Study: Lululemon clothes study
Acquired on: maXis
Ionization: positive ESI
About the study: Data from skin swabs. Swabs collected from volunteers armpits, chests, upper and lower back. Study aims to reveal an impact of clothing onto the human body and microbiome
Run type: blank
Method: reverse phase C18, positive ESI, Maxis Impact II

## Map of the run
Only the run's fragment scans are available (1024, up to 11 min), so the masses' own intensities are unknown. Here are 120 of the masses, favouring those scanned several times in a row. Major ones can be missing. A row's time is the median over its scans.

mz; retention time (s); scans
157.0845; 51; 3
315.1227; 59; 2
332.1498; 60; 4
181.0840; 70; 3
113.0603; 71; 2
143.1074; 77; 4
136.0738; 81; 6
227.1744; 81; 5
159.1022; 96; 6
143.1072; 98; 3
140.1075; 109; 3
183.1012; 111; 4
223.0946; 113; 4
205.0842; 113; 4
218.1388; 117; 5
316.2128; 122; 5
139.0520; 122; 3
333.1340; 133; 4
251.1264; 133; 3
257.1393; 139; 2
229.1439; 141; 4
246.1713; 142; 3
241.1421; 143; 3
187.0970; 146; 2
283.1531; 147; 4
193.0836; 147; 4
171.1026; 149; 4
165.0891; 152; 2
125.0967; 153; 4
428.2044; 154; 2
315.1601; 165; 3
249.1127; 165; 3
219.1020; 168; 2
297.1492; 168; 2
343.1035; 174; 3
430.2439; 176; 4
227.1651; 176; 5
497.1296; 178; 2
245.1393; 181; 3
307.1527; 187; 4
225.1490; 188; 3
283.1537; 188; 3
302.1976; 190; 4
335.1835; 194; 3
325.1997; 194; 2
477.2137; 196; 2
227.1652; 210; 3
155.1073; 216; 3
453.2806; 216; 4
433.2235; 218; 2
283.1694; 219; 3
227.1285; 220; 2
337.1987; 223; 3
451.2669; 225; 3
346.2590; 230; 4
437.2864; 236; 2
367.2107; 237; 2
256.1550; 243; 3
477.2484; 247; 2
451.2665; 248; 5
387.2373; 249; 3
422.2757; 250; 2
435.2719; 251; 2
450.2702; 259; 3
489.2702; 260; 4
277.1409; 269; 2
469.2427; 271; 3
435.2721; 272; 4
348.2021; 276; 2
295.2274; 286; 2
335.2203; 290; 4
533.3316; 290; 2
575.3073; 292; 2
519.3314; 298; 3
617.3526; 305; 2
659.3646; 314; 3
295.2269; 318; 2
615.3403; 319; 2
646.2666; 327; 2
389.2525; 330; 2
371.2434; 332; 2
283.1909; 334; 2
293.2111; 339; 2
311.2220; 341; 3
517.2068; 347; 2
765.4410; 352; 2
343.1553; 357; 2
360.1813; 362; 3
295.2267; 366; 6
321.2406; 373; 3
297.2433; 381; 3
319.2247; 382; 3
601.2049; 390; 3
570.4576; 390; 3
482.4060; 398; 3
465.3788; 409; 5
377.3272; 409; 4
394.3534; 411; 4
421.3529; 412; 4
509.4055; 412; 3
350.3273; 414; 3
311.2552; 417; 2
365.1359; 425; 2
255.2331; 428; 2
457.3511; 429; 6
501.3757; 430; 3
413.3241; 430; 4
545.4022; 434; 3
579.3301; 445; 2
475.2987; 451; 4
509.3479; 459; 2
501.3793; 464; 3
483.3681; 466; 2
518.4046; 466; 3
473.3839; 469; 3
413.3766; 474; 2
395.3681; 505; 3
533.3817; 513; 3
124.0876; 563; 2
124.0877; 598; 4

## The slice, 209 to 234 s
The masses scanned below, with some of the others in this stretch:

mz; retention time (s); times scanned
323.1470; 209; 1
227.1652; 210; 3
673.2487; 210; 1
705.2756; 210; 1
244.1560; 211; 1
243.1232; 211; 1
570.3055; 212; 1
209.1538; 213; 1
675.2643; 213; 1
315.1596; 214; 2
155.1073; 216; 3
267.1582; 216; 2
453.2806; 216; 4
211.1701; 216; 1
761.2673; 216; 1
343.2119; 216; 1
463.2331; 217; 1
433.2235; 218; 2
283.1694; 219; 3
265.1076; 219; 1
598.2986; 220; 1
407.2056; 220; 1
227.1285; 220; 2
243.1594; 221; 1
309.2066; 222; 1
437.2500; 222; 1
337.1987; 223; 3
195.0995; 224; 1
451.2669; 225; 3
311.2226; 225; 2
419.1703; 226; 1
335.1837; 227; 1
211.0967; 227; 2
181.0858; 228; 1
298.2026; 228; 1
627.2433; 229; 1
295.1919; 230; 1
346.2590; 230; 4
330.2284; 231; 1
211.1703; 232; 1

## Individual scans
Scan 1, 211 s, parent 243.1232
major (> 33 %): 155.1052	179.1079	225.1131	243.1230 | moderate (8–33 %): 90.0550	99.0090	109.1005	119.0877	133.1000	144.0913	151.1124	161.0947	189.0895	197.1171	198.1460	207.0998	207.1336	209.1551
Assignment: Ion formula probably C12H19O5+. Estimated probability 0.80.
Fragment ions:
  243.1230 = C12H19O5+ (precursor)
  225.1131 = C12H17O4+ (loss of H2O)
  207.0998 = C12H15O3+ (loss of 2 H2O)
  197.1171 = C11H17O3+ (loss of CH2O2)
  189.0895 = C12H13O2+ (loss of 3 H2O)
  179.1079 = C11H15O2+ (loss of CH2O2 + H2O)
  161.0947 = C11H13O+
  155.1052 = C9H15O2+ (loss of C3H4O3)
  151.1124 = C10H15O+ (loss of C2H4O4)
  133.1000 = C10H13+
  109.1005 = C8H13+
  99.0090 = C4H3O3+

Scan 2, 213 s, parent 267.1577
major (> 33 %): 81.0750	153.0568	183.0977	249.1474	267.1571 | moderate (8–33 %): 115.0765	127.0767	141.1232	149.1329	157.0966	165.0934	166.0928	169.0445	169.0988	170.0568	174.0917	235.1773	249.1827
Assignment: Ion formula probably C15H23O4+. This scan alone may not settle the call. Much of the strong signal is not assigned to this ion.

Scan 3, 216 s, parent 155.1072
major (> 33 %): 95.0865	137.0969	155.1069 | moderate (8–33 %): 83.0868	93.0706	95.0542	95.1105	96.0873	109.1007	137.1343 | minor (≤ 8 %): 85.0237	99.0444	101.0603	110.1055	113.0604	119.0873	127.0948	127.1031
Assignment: C9H15O2+; most likely C9H14O2 as [M+H]+. No structure assigned. This scan alone may not settle the call. Estimated probability 0.72.
Fragment ions:
  155.1069 = C9H15O2+ (precursor)
  137.0969 = C9H13O+ (loss of H2O)
  119.0873 = C9H11+ (loss of 2 H2O)
  113.0604 = C6H9O2+ (loss of C3H6)
  109.1007 = C8H13+ (loss of CH2O2)
  101.0603 = C5H9O2+ (loss of C4H6)
  99.0444 = C5H7O2+ (loss of C4H8)
  95.0865 = C7H11+ (loss of C2H4O2)
  93.0706 = C7H9+ (loss of C2H6O2)
  83.0868 = C6H11+ (loss of C3H4O2)
Ranked candidates for C9H14O2 [M+H]+:
  Octahydrocoumarin, trans-(-)-, O=C1CCC2CCCCC2O1, p=5%
  5-pentyl-3H-furan-2-one, CCCCCC1=CCC(=O)O1, p=4%
  CCCCC1C=CCC(=O)O1 (in silico), p=3%
  other, p=88%

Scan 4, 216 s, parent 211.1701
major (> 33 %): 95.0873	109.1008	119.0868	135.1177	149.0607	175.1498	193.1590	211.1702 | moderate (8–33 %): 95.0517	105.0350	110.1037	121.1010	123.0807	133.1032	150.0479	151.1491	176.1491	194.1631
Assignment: C13H23O2+; most likely C13H22O2 as [M+H]+. No structure assigned.

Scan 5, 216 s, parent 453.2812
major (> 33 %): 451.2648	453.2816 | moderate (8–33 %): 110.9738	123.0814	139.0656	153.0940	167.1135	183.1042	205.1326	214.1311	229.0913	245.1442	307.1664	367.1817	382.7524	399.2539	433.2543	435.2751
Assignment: Mass differences fit H2O to 435.2751, 3 H2O to 399.2539.

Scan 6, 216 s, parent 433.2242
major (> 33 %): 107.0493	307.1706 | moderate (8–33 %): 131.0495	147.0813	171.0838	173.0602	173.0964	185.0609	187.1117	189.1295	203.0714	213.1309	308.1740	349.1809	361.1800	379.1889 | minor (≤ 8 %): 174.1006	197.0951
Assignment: C24H33O7+; most likely C24H32O7 as [M+H]+. No structure assigned. Estimated probability 0.97.
Fragment ions:
  379.1889 = C24H27O4+ (loss of 3 H2O)
  361.1800 = C24H25O3+
  349.1809 = C23H25O3+
  307.1706 = C21H23O2+
  203.0714 = C12H11O3+
  197.0951 = C14H13O+
  189.1295 = C13H17O+
  187.1117 = C13H15O+
  185.0609 = C12H9O2+
  173.0964 = C12H13O+
  173.0602 = C11H9O2+
  147.0813 = C10H11O+
  131.0495 = C9H7O+
  107.0493 = C7H7O+

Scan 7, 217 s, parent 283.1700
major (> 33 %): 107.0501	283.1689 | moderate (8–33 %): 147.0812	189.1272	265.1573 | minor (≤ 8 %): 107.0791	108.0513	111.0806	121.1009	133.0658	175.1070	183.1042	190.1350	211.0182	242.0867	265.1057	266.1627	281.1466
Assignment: Ion formula probably C19H23O2+. Estimated probability 0.76.
Fragment ions:
  283.1689 = C19H23O2+ (precursor)
  265.1573 = C19H21O+ (loss of H2O)
  189.1272 = C13H17O+ (loss of C6H6O)
  147.0812 = C10H11O+
  133.0658 = C9H9O+
  121.1009 = C9H13+
  111.0806 = C7H11O+
  107.0501 = C7H7O+

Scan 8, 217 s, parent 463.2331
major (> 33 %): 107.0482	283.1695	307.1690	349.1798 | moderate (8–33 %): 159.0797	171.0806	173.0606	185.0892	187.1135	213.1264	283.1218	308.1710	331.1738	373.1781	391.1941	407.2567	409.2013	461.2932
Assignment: C25H35O8+; most likely C25H34O8 as [M+H]+. No structure assigned. Estimated probability 0.93.
Fragment ions:
  409.2013 = C25H29O5+ (loss of 3 H2O)
  391.1941 = C25H27O4+
  373.1781 = C25H25O3+
  349.1798 = C23H25O3+
  331.1738 = C16H27O7+
  283.1695 = C19H23O2+
  213.1264 = C15H17O+
  187.1135 = C13H15O+
  173.0606 = C11H9O2+
  171.0806 = C12H11O+
  159.0797 = C11H11O+
  107.0482 = C7H7O+
Ranked candidates for C25H34O8 [M+H]+:
  OCC1OC(OC(CCCCc2ccc(O)cc2)CCc2ccc(O)cc2)C(O)C(O)C1O, p=10%
  other, p=90%

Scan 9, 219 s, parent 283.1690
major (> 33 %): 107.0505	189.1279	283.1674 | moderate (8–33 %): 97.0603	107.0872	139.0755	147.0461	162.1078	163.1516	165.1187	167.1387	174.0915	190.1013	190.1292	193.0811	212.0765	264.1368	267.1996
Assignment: Ion formula probably C19H23O2+. Much of the strong signal is not assigned to this ion.

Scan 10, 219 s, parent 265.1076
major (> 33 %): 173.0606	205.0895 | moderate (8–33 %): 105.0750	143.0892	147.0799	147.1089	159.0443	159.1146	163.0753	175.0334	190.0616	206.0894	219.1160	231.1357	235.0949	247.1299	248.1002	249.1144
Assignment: Ion formula probably C14H17O5+. Much of the strong signal is not assigned to this ion.

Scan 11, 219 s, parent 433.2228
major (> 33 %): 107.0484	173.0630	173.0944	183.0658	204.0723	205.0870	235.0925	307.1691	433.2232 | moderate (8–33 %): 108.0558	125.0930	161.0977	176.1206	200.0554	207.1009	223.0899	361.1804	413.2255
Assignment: Ion formula probably C24H33O7+. This scan alone may not settle the call.

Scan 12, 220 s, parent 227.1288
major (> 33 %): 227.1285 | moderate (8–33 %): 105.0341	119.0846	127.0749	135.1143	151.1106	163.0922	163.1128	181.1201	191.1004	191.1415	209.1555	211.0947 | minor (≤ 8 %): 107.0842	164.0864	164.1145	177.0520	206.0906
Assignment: Ion formula probably C12H19O4+.

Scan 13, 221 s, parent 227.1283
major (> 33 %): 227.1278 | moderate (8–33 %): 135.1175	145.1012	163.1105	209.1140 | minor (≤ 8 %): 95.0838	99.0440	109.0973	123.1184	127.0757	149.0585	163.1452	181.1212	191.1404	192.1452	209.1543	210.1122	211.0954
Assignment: Ion formula probably C12H19O4+. Estimated probability 0.81.
Fragment ions:
  227.1278 = C12H19O4+ (precursor)
  211.0954 = C11H15O4+ (loss of CH4)
  181.1212 = C11H17O2+ (loss of CH2O2)
  163.1105 = C11H15O+ (loss of CH2O2 + H2O)
  149.0585 = C9H9O2+
  145.1012 = C11H13+
  135.1175 = C10H15+ (loss of C2H4O4)
  127.0757 = C7H11O2+
  123.1184 = C9H15+
  99.0440 = C5H7O2+
  95.0838 = C7H11+

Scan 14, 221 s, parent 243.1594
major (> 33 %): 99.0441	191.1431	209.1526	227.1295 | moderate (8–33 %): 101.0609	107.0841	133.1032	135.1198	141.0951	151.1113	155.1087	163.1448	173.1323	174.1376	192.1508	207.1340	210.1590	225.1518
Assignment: Ion formula probably C13H23O4+.

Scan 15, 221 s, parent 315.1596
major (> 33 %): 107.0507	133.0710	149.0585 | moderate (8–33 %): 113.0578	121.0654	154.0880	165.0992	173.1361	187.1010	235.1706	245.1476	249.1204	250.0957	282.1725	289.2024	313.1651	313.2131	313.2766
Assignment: Ion formula probably C19H23O4+. Much of the strong signal is not assigned to this ion.

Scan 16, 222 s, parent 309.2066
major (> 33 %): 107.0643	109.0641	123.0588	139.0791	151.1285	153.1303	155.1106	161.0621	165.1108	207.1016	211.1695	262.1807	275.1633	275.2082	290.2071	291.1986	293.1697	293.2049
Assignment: Ion formula probably C18H29O4+. This scan alone may not settle the call. Much of the strong signal is not assigned to this ion.

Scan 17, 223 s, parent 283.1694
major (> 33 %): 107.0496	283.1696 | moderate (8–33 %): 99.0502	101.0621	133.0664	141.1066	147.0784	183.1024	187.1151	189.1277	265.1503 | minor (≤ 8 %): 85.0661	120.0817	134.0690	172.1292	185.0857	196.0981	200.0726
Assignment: Ion formula probably C19H23O2+. Estimated probability 0.68.
Fragment ions:
  283.1696 = C19H23O2+ (precursor)
  189.1277 = C13H17O+ (loss of C6H6O)
  133.0664 = C9H9O+
  107.0496 = C7H7O+
  85.0661 = C5H9O+

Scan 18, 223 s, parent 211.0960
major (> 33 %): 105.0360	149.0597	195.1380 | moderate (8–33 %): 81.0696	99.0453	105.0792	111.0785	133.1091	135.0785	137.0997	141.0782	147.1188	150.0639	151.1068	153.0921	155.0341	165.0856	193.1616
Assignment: Ion formula probably C11H15O4+. Much of the strong signal is not assigned to this ion.

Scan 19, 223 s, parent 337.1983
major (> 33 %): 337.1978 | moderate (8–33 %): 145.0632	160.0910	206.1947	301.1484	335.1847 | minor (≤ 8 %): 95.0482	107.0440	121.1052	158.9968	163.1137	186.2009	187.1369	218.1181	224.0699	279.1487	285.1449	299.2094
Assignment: Ion formula probably C17H30NaO5+. This ion alone may not settle the call.

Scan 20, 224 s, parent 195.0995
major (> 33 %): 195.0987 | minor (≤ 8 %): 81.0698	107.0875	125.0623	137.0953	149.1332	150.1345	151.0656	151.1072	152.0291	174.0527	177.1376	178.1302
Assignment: Ion formula probably C9H16NaO3+. This scan alone may not settle the call.

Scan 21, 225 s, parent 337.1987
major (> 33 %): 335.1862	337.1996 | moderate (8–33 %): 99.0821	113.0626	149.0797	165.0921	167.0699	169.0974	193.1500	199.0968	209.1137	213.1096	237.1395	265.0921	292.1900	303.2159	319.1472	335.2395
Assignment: Ion formula probably C17H30NaO5+. This ion alone may not settle the call.

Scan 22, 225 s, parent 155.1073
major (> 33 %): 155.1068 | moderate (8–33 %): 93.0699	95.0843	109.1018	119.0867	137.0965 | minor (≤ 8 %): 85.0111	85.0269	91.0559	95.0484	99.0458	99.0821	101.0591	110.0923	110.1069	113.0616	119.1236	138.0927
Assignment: C9H15O2+; most likely C9H14O2 as [M+H]+. No structure assigned. Estimated probability 0.87.
Fragment ions:
  155.1068 = C9H15O2+ (precursor)
  137.0965 = C9H13O+ (loss of H2O)
  119.0867 = C9H11+ (loss of 2 H2O)
  113.0616 = C6H9O2+ (loss of C3H6)
  109.1018 = C8H13+ (loss of CH2O2)
  101.0591 = C5H9O2+ (loss of C4H6)
  99.0821 = C6H11O+ (loss of C3H4O)
  99.0458 = C5H7O2+ (loss of C4H8)
  95.0843 = C7H11+ (loss of C2H4O2)
  95.0484 = C6H7O+ (loss of C3H8O)
  93.0699 = C7H9+ (loss of C2H6O2)
  91.0559 = C7H7+
  85.0269 = C4H5O2+ (loss of C5H10)
Ranked candidates for C9H14O2 [M+H]+:
  5-pent-1-enyloxolan-2-one, CCCC=CC1CCC(=O)O1, p=13%
  5-(3-methylbut-1-enyl)oxolan-2-one, CC(C)C=CC1CCC(=O)O1, p=4%
  other, p=83%

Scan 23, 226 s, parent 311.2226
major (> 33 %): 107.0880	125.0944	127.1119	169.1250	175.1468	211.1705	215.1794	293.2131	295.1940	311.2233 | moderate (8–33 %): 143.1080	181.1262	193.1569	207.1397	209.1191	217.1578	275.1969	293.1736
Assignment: Ion formula probably C18H31O4+. Estimated probability 0.57.
Fragment ions:
  311.2233 = C18H31O4+ (precursor)
  295.1940 = C17H27O4+ (loss of CH4)
  293.2131 = C18H29O3+ (loss of H2O)
  217.1578 = C15H21O+
  215.1794 = C16H23+
  211.1705 = C13H23O2+
  209.1191 = C12H17O3+
  207.1397 = C13H19O2+
  193.1569 = C13H21O+
  175.1468 = C13H19+
  143.1080 = C8H15O2+
  127.1119 = C8H15O+
  125.0944 = C8H13O+
Ranked candidates for C18H30O4 [M+H]+:
  CCCC1OC2OC3(C)CCC4C(C)CCC(C1C)C24OO3, p=13%
  CCCCC1COC2OC3(C)CCC4C(C)CCC1C24OO3, p=7%
  other, p=80%

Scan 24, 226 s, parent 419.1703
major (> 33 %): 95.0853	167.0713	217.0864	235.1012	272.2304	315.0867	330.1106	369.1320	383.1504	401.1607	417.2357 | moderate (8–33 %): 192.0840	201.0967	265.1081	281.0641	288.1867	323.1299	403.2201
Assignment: Tentatively syringaresinol, COc1cc(C2OCC3C(c4cc(OC)c(O)c(OC)c4)OCC23)cc(OC)c1O or a related isomer (C22H26O8, [M+H]+). Estimated probability 0.52.
Fragment ions:
  401.1607 = C22H25O7+ (loss of H2O)
  383.1504 = C22H23O6+ (loss of 2 H2O)
  369.1320 = C21H21O6+
  323.1299 = C20H19O4+
  315.0867 = C17H15O6+
  281.0641 = C13H13O7+
  265.1081 = C14H17O5+
  217.0864 = C13H13O3+
  167.0713 = C9H11O3+
  95.0853 = C7H11+
Ranked candidates for C22H26O8 [M+H]+:
  syringaresinol, COc1cc(C2OCC3C(c4cc(OC)c(O)c(OC)c4)OCC23)cc(OC)c1O, p=19%
  other, p=81%

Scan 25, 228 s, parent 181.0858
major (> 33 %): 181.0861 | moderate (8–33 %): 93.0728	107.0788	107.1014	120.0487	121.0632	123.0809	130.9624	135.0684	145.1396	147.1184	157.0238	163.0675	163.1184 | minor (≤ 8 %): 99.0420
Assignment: Ion formula probably C10H13O3+. This scan alone may not settle the call.

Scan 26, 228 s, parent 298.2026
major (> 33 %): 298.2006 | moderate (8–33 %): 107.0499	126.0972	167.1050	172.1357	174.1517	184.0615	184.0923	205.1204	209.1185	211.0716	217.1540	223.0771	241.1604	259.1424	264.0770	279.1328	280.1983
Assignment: Ion formula probably C16H28NO4+. This scan alone may not settle the call. Much of the strong signal is not assigned to this ion.

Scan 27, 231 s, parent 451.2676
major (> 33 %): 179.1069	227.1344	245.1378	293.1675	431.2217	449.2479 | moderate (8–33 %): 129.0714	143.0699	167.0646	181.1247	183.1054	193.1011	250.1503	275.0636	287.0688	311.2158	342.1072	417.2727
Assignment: Unassigned.

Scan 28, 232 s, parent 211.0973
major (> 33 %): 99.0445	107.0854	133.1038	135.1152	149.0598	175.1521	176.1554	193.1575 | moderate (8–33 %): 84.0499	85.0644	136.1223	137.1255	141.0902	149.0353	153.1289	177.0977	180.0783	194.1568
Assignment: Ion formula probably C11H15O4+. This scan alone may not settle the call. Much of the strong signal is not assigned to this ion.

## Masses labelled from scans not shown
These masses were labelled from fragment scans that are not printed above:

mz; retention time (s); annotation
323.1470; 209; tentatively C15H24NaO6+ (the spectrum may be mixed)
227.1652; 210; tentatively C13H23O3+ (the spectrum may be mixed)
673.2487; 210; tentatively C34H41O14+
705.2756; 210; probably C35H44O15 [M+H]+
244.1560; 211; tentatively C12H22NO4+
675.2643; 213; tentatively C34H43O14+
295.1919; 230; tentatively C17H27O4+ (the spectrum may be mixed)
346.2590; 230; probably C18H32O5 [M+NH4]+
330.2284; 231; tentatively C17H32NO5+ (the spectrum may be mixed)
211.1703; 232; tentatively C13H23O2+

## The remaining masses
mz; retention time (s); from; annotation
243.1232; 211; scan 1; tentatively C12H19O5+
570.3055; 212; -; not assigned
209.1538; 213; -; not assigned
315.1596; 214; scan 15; tentatively C19H23O4+ (the spectrum may be mixed)
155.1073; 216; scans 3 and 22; probably C9H14O2 [M+H]+
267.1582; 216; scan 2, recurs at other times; tentatively C15H23O4+ (the spectrum may be mixed) (perhaps background, or a peak's tail)
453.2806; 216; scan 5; not assigned
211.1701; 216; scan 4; probably C13H22O2 [M+H]+
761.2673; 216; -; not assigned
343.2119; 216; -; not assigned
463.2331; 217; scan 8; probably C25H34O8 [M+H]+
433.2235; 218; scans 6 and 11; probably C24H32O7 [M+H]+
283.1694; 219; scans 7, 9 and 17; tentatively C19H23O2+
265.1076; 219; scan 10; tentatively C14H17O5+ (the spectrum may be mixed)
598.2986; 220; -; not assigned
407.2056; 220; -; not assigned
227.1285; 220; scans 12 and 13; tentatively C12H19O4+
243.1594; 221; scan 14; tentatively C13H23O4+
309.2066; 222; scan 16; tentatively C18H29O4+ (the spectrum may be mixed)
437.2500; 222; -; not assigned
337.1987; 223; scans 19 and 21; tentatively C17H30NaO5+
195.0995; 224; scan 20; tentatively C9H16NaO3+
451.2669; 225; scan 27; not assigned
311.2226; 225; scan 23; tentatively C18H31O4+
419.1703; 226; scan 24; tentatively syringaresinol or an isomer, C22H26O8 [M+H]+
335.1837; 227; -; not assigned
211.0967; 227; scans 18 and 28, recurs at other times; tentatively C11H15O4+ (the spectrum may be mixed) (perhaps background, or a peak's tail)
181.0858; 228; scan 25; tentatively C10H13O3+
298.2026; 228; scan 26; tentatively C16H28NO4+ (the spectrum may be mixed)
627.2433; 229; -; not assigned